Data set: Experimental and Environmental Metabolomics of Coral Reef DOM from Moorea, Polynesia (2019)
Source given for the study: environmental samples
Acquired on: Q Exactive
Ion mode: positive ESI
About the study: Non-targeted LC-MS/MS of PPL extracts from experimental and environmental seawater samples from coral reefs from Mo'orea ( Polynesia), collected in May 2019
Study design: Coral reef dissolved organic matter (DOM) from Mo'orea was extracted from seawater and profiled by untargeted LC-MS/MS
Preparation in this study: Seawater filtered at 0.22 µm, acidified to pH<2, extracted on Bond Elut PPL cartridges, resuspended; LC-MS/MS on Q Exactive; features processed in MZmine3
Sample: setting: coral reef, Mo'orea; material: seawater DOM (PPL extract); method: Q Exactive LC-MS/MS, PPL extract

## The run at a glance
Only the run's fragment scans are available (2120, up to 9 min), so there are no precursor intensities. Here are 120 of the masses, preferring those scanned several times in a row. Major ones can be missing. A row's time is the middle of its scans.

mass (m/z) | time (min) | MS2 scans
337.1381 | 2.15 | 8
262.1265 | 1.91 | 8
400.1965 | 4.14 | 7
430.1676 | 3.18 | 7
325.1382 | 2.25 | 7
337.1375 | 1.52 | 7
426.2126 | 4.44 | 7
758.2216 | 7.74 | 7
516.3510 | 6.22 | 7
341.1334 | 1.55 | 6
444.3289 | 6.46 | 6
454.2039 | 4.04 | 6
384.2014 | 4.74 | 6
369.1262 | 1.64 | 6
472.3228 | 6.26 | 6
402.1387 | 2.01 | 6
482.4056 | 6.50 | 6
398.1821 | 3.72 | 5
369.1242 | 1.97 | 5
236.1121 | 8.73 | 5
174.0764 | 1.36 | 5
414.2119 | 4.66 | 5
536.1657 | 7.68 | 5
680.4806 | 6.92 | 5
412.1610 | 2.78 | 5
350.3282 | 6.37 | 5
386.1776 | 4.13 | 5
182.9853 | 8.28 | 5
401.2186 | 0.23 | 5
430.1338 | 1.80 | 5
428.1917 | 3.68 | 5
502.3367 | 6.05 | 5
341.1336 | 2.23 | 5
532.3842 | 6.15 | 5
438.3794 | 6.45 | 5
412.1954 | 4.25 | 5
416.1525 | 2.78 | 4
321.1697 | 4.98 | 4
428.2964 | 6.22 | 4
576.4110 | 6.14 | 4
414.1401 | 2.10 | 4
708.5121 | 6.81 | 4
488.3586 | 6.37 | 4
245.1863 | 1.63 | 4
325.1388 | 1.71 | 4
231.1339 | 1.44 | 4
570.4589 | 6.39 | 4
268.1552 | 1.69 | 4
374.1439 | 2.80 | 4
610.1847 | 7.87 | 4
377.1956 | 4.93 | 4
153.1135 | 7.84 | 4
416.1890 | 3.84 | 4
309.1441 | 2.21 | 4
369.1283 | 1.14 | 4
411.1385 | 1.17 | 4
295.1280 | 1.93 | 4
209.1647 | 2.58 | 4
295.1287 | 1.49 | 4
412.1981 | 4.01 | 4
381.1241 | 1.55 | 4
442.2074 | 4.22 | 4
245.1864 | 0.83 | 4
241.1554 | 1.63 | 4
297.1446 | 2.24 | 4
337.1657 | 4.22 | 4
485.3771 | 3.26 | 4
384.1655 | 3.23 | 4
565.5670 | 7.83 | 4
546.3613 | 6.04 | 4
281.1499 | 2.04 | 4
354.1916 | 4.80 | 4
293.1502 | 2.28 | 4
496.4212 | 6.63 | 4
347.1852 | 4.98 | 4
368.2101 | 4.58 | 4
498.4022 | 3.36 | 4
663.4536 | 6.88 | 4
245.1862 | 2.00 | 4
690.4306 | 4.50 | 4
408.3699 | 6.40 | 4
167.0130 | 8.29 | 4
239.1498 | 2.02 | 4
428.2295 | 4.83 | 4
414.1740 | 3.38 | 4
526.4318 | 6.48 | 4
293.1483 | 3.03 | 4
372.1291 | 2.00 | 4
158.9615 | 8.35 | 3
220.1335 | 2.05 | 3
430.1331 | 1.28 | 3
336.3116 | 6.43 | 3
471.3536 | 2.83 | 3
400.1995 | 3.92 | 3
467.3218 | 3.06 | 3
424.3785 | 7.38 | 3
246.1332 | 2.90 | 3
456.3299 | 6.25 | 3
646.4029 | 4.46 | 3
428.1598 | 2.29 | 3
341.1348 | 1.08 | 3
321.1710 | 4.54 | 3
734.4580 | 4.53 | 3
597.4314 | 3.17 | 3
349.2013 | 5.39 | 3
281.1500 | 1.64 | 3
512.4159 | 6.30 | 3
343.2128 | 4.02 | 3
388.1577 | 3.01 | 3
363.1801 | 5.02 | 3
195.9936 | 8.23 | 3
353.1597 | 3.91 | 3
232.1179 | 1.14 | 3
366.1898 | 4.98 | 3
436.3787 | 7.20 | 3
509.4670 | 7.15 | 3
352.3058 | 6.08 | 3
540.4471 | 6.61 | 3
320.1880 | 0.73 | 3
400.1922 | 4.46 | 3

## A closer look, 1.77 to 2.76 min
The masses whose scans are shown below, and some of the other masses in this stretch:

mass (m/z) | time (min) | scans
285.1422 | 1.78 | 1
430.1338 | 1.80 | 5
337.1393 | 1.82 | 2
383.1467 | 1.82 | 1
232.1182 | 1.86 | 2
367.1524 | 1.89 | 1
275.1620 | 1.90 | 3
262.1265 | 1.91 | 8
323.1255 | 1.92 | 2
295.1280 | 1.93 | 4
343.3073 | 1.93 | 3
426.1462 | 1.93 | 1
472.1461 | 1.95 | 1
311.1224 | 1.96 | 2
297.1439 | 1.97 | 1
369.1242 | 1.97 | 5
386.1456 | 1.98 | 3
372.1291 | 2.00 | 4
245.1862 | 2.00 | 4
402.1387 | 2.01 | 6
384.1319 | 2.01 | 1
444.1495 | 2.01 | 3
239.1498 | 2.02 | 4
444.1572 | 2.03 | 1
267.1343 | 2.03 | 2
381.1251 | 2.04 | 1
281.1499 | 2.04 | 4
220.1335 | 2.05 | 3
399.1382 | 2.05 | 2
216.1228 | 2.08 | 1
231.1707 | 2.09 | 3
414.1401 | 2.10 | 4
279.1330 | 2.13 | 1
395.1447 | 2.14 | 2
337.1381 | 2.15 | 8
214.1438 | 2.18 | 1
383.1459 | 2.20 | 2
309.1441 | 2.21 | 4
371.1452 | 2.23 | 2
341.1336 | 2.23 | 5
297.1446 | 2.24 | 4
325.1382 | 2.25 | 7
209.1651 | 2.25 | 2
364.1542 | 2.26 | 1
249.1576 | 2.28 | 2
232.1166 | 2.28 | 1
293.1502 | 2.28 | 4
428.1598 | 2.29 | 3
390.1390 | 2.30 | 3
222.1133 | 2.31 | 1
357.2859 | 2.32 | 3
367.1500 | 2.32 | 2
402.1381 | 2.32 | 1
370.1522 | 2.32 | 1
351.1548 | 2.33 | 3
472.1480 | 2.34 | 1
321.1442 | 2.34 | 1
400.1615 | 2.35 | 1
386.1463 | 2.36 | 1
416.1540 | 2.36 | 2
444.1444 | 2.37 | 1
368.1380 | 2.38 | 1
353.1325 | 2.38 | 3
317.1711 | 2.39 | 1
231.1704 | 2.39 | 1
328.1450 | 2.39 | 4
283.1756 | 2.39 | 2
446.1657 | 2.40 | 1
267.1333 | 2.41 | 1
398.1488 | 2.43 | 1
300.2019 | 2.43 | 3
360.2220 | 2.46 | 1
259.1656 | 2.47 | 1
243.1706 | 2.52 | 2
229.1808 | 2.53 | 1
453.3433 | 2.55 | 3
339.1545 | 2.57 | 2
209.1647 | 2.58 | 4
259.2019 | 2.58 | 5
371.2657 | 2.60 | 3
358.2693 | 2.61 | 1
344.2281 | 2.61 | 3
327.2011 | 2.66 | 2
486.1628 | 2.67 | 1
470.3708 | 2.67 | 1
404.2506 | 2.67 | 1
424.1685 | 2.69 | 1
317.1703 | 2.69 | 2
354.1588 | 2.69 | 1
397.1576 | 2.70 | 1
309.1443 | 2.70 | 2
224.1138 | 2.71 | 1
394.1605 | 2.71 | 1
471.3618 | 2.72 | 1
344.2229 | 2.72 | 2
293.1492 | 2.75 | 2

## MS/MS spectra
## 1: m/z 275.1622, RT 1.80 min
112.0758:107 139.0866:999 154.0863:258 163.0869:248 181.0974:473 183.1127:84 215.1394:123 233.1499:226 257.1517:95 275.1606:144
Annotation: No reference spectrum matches. No formula scored well. Fragments with one fitting formula: 139.0866 C7H11N2O+, 112.0758 C6H10NO+.

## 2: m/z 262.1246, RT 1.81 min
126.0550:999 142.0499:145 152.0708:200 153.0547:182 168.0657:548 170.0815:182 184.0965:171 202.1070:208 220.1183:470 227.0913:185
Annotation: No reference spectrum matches. No formula scored well.

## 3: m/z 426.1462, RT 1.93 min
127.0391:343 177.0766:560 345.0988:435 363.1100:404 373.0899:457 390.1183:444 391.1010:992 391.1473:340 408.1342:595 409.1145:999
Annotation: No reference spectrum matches. No formula scored well. Fragments with one fitting formula: 127.0391 C6H7O3+.

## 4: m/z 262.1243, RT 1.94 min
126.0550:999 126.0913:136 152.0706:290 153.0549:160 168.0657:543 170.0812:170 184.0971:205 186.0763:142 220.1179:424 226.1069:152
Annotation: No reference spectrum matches. No formula scored well. Fragments with one fitting formula: 126.0913 C7H12NO+.

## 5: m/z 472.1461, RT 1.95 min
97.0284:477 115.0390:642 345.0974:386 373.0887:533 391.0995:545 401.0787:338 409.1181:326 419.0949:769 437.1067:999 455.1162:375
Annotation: Ion C20H26NO12+, likely [M+NH4]+ of C20H22O12; structure open. Confidence 0.97.
Annotated peaks:
  97.0284: C5H5O2+
  115.0390: C5H7O3+
  345.0974: C18H17O7+
  437.1067: C20H21O11+ (loss of H2O + NH3)

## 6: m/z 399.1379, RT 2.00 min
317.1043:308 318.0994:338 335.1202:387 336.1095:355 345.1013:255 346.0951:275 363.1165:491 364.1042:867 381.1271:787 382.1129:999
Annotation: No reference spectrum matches. No formula scored well. Losses from the precursor: NH3 to 382.1129, H2O to 381.1271, 2 H2O to 363.1165.

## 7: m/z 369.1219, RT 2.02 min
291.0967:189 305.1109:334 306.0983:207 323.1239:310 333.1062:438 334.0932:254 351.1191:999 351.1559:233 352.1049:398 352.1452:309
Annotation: Reads as metal adduct ion. Confidence 0.54.

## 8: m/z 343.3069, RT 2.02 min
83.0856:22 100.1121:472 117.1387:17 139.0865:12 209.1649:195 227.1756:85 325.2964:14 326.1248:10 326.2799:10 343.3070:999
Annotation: Ion C18H39N4O2+, likely [M+H]+ of C18H38N4O2; structure open. Confidence 0.99.
Structure candidates for C18H38N4O2 [M+H]+, most likely first:
  N,N'-bis(6-aminohexyl)hexanediamide, NCCCCCCNC(=O)CCCCC(=O)NCCCCCCN (53%)
  none of these (47%)
Annotated peaks:
  83.0856: C6H11+
  100.1121: C6H14N+
  227.1756: C12H23N2O2+
  343.3070: precursor

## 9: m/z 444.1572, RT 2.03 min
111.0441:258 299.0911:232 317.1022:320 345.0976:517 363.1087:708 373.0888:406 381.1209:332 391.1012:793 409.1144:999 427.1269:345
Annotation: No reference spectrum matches. No formula scored well. Fragments with one fitting formula: 111.0441 C6H7O2+.

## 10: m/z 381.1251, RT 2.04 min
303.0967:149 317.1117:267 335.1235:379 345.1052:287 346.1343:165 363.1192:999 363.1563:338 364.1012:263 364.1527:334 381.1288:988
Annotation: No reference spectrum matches. No formula scored well. Losses from the precursor: 2 H2O to 345.1052.

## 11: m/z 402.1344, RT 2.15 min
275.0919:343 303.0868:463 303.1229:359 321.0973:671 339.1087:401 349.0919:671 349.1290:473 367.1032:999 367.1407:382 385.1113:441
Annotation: Reads as metal adduct ion. Confidence 0.60.

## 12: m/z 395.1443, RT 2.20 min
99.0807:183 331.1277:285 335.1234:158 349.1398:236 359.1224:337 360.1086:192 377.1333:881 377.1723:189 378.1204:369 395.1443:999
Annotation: Ion formula probably C18H23N2O8+. Confidence 0.64.
Annotated peaks:
  99.0807: C6H11O+
  331.1277: C17H19N2O5+ (loss of CH2O2 + H2O)
  335.1234: C16H19N2O6+ (loss of C2H4O2)
  349.1398: C17H21N2O6+ (loss of CH2O2)
  359.1224: C18H19N2O6+ (loss of 2 H2O)
  360.1086: C18H18NO7+ (loss of H2O + NH3)
  377.1333: C18H21N2O7+ (loss of H2O)
  378.1204: C18H20NO8+ (loss of NH3)
  395.1443: precursor

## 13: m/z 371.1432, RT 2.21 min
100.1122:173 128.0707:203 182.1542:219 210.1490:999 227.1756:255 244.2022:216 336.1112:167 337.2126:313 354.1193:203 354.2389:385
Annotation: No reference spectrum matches. No formula scored well. Fragments with one fitting formula: 128.0707 C6H10NO2+, 100.1122 C6H14N+.

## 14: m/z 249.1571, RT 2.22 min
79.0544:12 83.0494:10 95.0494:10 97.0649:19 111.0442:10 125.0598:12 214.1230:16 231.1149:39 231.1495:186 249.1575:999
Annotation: Ion formula C12H22N2NaO2+; adduct and structure open. This ion alone may not settle the call.

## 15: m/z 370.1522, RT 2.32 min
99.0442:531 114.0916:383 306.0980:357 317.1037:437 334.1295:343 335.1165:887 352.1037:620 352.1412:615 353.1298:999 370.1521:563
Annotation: Ion formula probably C17H24NO8+. Confidence 0.75.
Annotated peaks:
  99.0442: C5H7O2+
  306.0980: C15H16NO6+
  317.1037: C17H17O6+ (loss of 2 H2O + NH3)
  334.1295: C17H20NO6+ (loss of 2 H2O)
  370.1521: precursor

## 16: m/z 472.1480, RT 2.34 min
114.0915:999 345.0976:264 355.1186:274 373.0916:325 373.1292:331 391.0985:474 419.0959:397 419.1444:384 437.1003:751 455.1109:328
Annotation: Ion formula probably C20H26NO12+. Confidence 0.80.
Annotated peaks:
  345.0976: C18H17O7+
  373.0916: C19H17O8+
  419.0959: C20H19O10+ (loss of 2 H2O + NH3)
  419.1444: C17H25NO11+•

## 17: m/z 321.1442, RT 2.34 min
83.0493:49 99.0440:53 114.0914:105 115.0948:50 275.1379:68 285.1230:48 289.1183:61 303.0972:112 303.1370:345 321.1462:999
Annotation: Ion formula probably C16H21N2O5+. Confidence 0.78.
Annotated peaks:
  83.0493: C5H7O+
  99.0440: C5H7O2+
  114.0914: C6H12NO+
  275.1379: C15H19N2O3+ (loss of CH2O2)
  285.1230: C16H17N2O3+ (loss of 2 H2O)
  289.1183: C15H17N2O4+ (loss of CH4O)
  321.1462: precursor

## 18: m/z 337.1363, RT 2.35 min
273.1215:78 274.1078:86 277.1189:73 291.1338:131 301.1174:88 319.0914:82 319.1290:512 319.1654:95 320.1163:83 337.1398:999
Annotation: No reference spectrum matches. No formula scored well. Losses from the precursor: CH2O2 + H2O to 273.1215.

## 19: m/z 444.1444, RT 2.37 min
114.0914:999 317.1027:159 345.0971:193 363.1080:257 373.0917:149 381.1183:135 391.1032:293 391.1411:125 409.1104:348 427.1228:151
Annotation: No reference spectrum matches. No formula scored well. Fragments with one fitting formula: 114.0914 C6H12NO+.

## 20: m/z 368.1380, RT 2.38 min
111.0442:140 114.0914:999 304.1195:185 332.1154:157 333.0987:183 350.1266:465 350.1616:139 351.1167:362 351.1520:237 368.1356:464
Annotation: Ion formula probably C17H23ClN3O4+. Confidence 0.57.
Annotated peaks:
  111.0442: C6H7O2+
  114.0914: C6H12NO+
  304.1195: C13H21ClN2O4+•
  332.1154: C17H19ClN3O2+ (loss of 2 H2O)
  333.0987: C17H18ClN2O3+ (loss of H2O + NH3)
  350.1266: C17H21ClN3O3+ (loss of H2O)
  368.1356: precursor

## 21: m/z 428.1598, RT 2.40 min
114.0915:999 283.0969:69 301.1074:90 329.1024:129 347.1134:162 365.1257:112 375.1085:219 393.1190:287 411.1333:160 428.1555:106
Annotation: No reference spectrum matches. No formula scored well. Losses from the precursor: NH3 to 411.1333. Fragments with one fitting formula: 114.0915 C6H12NO+.

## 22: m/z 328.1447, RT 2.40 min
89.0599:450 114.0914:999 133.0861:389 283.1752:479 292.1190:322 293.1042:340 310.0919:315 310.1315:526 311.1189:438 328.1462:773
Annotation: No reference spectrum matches. No formula scored well. Losses from the precursor: NH3 to 311.1189. Fragments with one fitting formula: 114.0914 C6H12NO+, 89.0599 C4H9O2+.

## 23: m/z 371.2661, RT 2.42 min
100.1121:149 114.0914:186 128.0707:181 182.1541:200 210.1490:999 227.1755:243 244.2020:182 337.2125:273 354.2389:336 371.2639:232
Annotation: Tentatively N'-[6-[(6-amino-6-oxohexanoyl)amino]hexyl]hexanediamide, NC(=O)CCCCC(=O)NCCCCCCNC(=O)CCCCC(N)=O (C18H34N4O4, [M+H]+). Confidence 0.54.
Structure candidates for C18H34N4O4 [M+H]+, most likely first:
  N'-[6-[(6-amino-6-oxohexanoyl)amino]hexyl]hexanediamide, NC(=O)CCCCC(=O)NCCCCCCNC(=O)CCCCC(N)=O (54%)
  none of these (46%)
Annotated peaks:
  100.1121: C6H14N+
  114.0914: C6H12NO+
  128.0707: C6H10NO2+
  182.1541: C11H20NO+
  210.1490: C12H20NO2+
  227.1755: C12H23N2O2+
  244.2020: C12H26N3O2+
  354.2389: C18H32N3O4+ (loss of NH3)
  371.2639: precursor

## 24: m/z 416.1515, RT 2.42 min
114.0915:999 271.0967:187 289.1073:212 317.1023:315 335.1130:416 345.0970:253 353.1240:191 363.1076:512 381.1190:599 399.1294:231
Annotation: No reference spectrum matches. No formula scored well. Fragments with one fitting formula: 114.0915 C6H12NO+.

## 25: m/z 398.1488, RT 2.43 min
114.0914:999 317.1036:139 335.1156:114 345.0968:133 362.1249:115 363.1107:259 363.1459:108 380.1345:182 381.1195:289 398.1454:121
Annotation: Reads as metal adduct ion. Confidence 0.50.

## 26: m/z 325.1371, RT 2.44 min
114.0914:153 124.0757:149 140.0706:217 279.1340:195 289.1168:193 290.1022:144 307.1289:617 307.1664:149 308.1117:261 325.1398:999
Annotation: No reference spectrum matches. No formula scored well. Losses from the precursor: NH3 to 308.1117, 2 H2O to 289.1168. Fragments with one fitting formula: 140.0706 C7H10NO2+, 124.0757 C7H10NO+, 114.0914 C6H12NO+.

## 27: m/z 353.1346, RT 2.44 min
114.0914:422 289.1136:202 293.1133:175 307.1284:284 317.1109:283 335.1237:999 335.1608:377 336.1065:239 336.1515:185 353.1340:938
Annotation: Ion formula probably C16H21N2O7+. Confidence 0.60.
Annotated peaks:
  114.0914: C6H12NO+
  293.1133: C14H17N2O5+ (loss of C2H4O2)
  307.1284: C15H19N2O5+ (loss of CH2O2)
  335.1237: C16H19N2O6+ (loss of H2O)
  336.1065: C16H18NO7+ (loss of NH3)
  353.1340: precursor

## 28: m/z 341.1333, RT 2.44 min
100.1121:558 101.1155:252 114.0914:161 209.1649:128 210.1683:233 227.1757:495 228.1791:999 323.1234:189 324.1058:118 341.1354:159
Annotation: Ion formula probably C15H21N2O7+. This scan alone may not settle the call. Much of the strong signal is not assigned to this ion.

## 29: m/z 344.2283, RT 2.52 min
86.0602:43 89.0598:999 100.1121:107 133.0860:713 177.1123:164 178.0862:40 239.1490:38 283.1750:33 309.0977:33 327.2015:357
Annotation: Tentatively heptaethylene glycol, OCCOCCOCCOCCOCCOCCOCCO (C14H30O8, [M+NH4]+). Confidence 0.56.
Structure candidates for C14H30O8 [M+NH4]+, most likely first:
  heptaethylene glycol, OCCOCCOCCOCCOCCOCCOCCO (56%)
  none of these (44%)
Annotated peaks:
  89.0598: C4H9O2+
  133.0860: C6H13O3+
  177.1123: C8H17O4+
  178.0862: C10H12NO2+
  327.2015: C14H31O8+ (loss of NH3)

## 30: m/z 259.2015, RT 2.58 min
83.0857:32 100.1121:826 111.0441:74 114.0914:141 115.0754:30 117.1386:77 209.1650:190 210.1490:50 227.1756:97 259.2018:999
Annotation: Tentatively 7-(6-aminohexylamino)-7-oxoheptanoic acid, NCCCCCCNC(=O)CCCCCC(=O)O or a related isomer (C13H26N2O3, [M+H]+). Confidence 0.52. Likely class: Fatty Acyls.
Annotated peaks:
  100.1121: C6H14N+
  111.0441: C6H7O2+
  114.0914: C6H12NO+
  117.1386: C6H17N2+
  209.1650: C12H21N2O+
  210.1490: C12H20NO2+
  227.1756: C12H23N2O2+ (loss of CH4O)
  259.2018: precursor

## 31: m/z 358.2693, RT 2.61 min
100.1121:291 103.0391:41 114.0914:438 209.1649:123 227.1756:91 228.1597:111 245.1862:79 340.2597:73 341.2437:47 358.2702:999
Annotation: Tentatively 6-[6-(6-aminohexanoylamino)hexanoylamino]hexanoic acid, NCCCCCC(=O)NCCCCCC(=O)NCCCCCC(=O)O (C18H35N3O4, [M+H]+). Confidence 0.63.
Structure candidates for C18H35N3O4 [M+H]+, most likely first:
  6-[6-(6-aminohexanoylamino)hexanoylamino]hexanoic acid, NCCCCCC(=O)NCCCCCC(=O)NCCCCCC(=O)O (63%)
  none of these (37%)
Annotated peaks:
  100.1121: C6H14N+
  103.0391: C4H7O3+
  114.0914: C6H12NO+
  209.1649: C12H21N2O+
  227.1756: C12H23N2O2+
  228.1597: C12H22NO3+
  245.1862: C12H25N2O3+
  340.2597: C18H34N3O3+ (loss of H2O)
  341.2437: C18H33N2O4+ (loss of NH3)
  358.2702: precursor

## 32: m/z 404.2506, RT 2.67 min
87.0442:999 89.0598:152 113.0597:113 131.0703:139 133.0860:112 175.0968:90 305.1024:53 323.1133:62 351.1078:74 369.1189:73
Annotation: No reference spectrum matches. No formula scored well. Fragments with one fitting formula: 133.0860 C6H13O3+, 131.0703 C6H11O3+, 113.0597 C6H9O2+, 89.0598 C4H9O2+, 87.0442 C4H7O2+.

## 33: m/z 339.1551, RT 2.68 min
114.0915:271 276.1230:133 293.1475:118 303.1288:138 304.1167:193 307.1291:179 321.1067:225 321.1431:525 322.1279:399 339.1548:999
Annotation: Ion formula C16H23N2O6+; adduct and structure open. Confidence 0.94.
Annotated peaks:
  114.0915: C6H12NO+
  276.1230: C15H18NO4+ (loss of CH5NO2)
  307.1291: C15H19N2O5+ (loss of CH4O)
  322.1279: C16H20NO6+ (loss of NH3)
  339.1548: precursor

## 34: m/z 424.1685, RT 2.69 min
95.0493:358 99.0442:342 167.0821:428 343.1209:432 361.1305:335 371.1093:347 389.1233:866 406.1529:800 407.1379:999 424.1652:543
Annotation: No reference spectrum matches. No formula scored well. Fragments with one fitting formula: 99.0442 C5H7O2+, 95.0493 C6H7O+.

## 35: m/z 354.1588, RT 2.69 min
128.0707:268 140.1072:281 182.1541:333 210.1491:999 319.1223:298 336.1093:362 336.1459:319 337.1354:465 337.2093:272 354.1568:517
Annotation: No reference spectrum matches. No formula scored well. Losses from the precursor: H2O + NH3 to 319.1223. Fragments with one fitting formula: 140.1072 C8H14NO+, 128.0707 C6H10NO2+.

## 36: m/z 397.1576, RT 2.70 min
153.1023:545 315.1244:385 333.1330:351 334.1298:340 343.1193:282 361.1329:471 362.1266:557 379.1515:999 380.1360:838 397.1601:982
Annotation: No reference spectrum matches. No formula scored well. Fragments with one fitting formula: 153.1023 C8H13N2O+.

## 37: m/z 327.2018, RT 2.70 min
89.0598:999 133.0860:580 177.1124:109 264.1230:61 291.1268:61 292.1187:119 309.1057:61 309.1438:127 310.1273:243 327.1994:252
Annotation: Comes out with scan 29, and together they fit one molecule, C14H30O8, as [M+NH4]+ there and [M+H]+ here. Tentatively heptaethylene glycol, OCCOCCOCCOCCOCCOCCOCCO or a related isomer (C14H30O8, [M+H]+). Confidence 0.68.
Structure candidates for C14H30O8 [M+H]+, most likely first:
  heptaethylene glycol, OCCOCCOCCOCCOCCOCCOCCO (14%)
  none of these (86%)
Annotated peaks:
  89.0598: C4H9O2+
  133.0860: C6H13O3+
  177.1124: C8H17O4+
  327.1994: precursor

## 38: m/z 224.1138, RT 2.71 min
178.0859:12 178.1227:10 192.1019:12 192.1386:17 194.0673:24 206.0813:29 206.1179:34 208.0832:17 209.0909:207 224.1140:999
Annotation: Ion C9H14N5O2+, likely [M+H]+ of C9H13N5O2; structure open. Confidence 0.74.
Annotated peaks:
  194.0673: C7H8N5O2+ (loss of C2H6)
  208.0832: C8H10N5O2+ (loss of CH4)
  209.0909: C8H11N5O2+•
  224.1140: precursor

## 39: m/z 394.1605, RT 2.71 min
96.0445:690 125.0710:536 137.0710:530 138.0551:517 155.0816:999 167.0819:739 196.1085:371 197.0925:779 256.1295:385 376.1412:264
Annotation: Ion formula probably C18H24N3O7+. Confidence 0.60.
Annotated peaks:
  96.0445: C5H6NO+
  125.0710: C6H9N2O+
  137.0710: C7H9N2O+
  138.0551: C7H8NO2+
  155.0816: C7H11N2O2+
  167.0819: C8H11N2O2+
  196.1085: C9H14N3O2+
  197.0925: C9H13N2O3+
  256.1295: C11H18N3O4+

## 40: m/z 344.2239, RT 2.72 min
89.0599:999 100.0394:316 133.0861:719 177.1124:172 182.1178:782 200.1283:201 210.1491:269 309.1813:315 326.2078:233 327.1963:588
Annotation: Ion formula probably C21H30NO3+. This spectrum alone may not be enough to confirm it. Confidence 0.65.
Annotated peaks:
  100.0394: C4H6NO2+
  182.1178: C10H16NO2+
  200.1283: C10H18NO3+
  210.1491: C12H20NO2+
  327.1963: C21H27O3+ (loss of NH3)

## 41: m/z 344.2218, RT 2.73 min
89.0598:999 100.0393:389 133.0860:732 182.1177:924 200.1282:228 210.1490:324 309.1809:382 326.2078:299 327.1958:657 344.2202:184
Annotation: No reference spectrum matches. No formula scored well. Losses from the precursor: NH3 to 327.1958. Fragments with one fitting formula: 133.0860 C6H13O3+, 100.0393 C4H6NO2+, 89.0598 C4H9O2+.

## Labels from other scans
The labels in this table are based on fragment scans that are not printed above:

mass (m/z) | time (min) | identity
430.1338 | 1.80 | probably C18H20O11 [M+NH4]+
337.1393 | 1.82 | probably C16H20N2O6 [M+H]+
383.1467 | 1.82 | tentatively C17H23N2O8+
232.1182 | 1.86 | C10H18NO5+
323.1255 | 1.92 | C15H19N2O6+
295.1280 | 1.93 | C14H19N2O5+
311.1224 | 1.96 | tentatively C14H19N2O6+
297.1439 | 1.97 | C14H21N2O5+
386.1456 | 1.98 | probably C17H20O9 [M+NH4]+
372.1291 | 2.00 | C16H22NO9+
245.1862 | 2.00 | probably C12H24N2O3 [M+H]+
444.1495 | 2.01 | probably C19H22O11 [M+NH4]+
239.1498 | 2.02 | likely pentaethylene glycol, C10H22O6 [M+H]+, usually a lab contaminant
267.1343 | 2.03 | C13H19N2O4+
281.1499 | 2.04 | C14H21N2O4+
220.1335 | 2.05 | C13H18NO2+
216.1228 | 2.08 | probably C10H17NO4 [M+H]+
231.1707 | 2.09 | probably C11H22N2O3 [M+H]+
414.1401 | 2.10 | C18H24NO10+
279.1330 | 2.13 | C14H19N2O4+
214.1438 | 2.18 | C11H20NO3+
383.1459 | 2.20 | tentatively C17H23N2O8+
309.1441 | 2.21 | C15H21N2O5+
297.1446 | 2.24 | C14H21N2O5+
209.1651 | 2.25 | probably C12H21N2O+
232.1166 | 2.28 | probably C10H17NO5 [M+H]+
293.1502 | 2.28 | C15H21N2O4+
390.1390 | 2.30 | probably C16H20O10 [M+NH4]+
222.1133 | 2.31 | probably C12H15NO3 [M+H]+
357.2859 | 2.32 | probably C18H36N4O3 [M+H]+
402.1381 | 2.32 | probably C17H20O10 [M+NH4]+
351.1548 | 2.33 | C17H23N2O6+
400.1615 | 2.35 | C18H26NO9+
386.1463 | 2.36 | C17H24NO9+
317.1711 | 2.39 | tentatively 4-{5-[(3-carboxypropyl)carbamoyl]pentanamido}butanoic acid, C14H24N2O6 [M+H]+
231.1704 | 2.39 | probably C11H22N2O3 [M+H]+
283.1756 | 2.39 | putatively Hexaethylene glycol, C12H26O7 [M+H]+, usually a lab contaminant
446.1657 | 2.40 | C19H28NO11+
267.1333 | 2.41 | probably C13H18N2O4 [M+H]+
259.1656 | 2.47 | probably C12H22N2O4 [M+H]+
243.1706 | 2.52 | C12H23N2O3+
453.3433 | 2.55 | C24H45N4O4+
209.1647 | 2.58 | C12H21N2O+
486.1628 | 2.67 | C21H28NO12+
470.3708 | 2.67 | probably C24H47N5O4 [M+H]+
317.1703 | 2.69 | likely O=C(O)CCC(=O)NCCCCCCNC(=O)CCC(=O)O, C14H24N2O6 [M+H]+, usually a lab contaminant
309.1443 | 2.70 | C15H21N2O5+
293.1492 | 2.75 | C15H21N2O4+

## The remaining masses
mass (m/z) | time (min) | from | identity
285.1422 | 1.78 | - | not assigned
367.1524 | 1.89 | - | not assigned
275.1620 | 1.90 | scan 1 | not assigned
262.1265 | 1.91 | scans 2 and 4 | not assigned
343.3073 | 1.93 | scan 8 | probably C18H38N4O2 [M+H]+
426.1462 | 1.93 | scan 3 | not assigned
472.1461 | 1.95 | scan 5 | probably C20H22O12 [M+NH4]+
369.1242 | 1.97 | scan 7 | probably a metal adduct ion
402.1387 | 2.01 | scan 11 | probably a metal adduct ion
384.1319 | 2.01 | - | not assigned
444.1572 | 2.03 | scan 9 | not assigned
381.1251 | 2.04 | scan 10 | not assigned
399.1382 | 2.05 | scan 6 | not assigned
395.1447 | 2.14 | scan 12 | tentatively C18H23N2O8+
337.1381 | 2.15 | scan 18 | not assigned
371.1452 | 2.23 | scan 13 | not assigned
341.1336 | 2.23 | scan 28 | tentatively C15H21N2O7+ (the spectrum may be mixed)
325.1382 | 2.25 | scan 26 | not assigned
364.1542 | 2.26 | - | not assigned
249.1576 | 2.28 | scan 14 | probably C12H22N2NaO2+
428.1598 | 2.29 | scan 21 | not assigned
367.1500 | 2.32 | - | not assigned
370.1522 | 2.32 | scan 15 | tentatively C17H24NO8+
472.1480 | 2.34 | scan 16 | tentatively C20H26NO12+
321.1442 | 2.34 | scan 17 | tentatively C16H21N2O5+
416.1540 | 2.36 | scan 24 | not assigned
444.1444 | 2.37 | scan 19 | not assigned
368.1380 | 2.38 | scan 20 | tentatively C17H23ClN3O4+
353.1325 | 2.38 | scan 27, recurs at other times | tentatively C16H21N2O7+ (perhaps background, or a peak's tail)
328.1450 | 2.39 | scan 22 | not assigned
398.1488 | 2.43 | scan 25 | probably a metal adduct ion
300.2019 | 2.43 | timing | probably [M+NH4]+ of the molecule that gives 283.1756 (putatively Hexaethylene glycol), usually a lab contaminant
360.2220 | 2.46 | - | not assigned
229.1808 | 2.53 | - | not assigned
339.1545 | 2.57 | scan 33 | C16H23N2O6+
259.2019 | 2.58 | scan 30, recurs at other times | tentatively 7-(6-aminohexylamino)-7-oxoheptanoic acid or an isomer, C13H26N2O3 [M+H]+, usually a lab contaminant (perhaps background, or a peak's tail)
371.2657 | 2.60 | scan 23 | tentatively N'-[6-[(6-amino-6-oxohexanoyl)amino]hexyl]hexanediamide, C18H34N4O4 [M+H]+, usually a lab contaminant
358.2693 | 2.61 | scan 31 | tentatively 6-[6-(6-aminohexanoylamino)hexanoylamino]hexanoic acid, C18H35N3O4 [M+H]+, usually a lab contaminant
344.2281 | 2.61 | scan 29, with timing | probably [M+NH4]+ of the molecule that gives 327.2011 (tentatively heptaethylene glycol or an isomer), usually a lab contaminant
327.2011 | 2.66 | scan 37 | tentatively heptaethylene glycol or an isomer, C14H30O8 [M+H]+, usually a lab contaminant
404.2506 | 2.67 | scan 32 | not assigned
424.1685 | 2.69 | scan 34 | not assigned
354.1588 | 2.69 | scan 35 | not assigned
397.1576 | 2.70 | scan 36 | not assigned
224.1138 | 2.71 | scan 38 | probably C9H13N5O2 [M+H]+
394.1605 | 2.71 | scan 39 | tentatively C18H24N3O7+
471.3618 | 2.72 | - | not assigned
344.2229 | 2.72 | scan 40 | tentatively C21H30NO3+

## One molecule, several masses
- At 2.39 min, 2 masses probably come from one molecule, putatively Hexaethylene glycol (C12H26O7), usually a lab contaminant: 283.1756 [M+H]+ and 300.2019 [M+NH4]+.
- At 2.66 min, 2 masses probably come from one molecule, tentatively heptaethylene glycol or an isomer (C14H30O8), usually a lab contaminant: 327.2011 [M+H]+ and 344.2281 [M+NH4]+.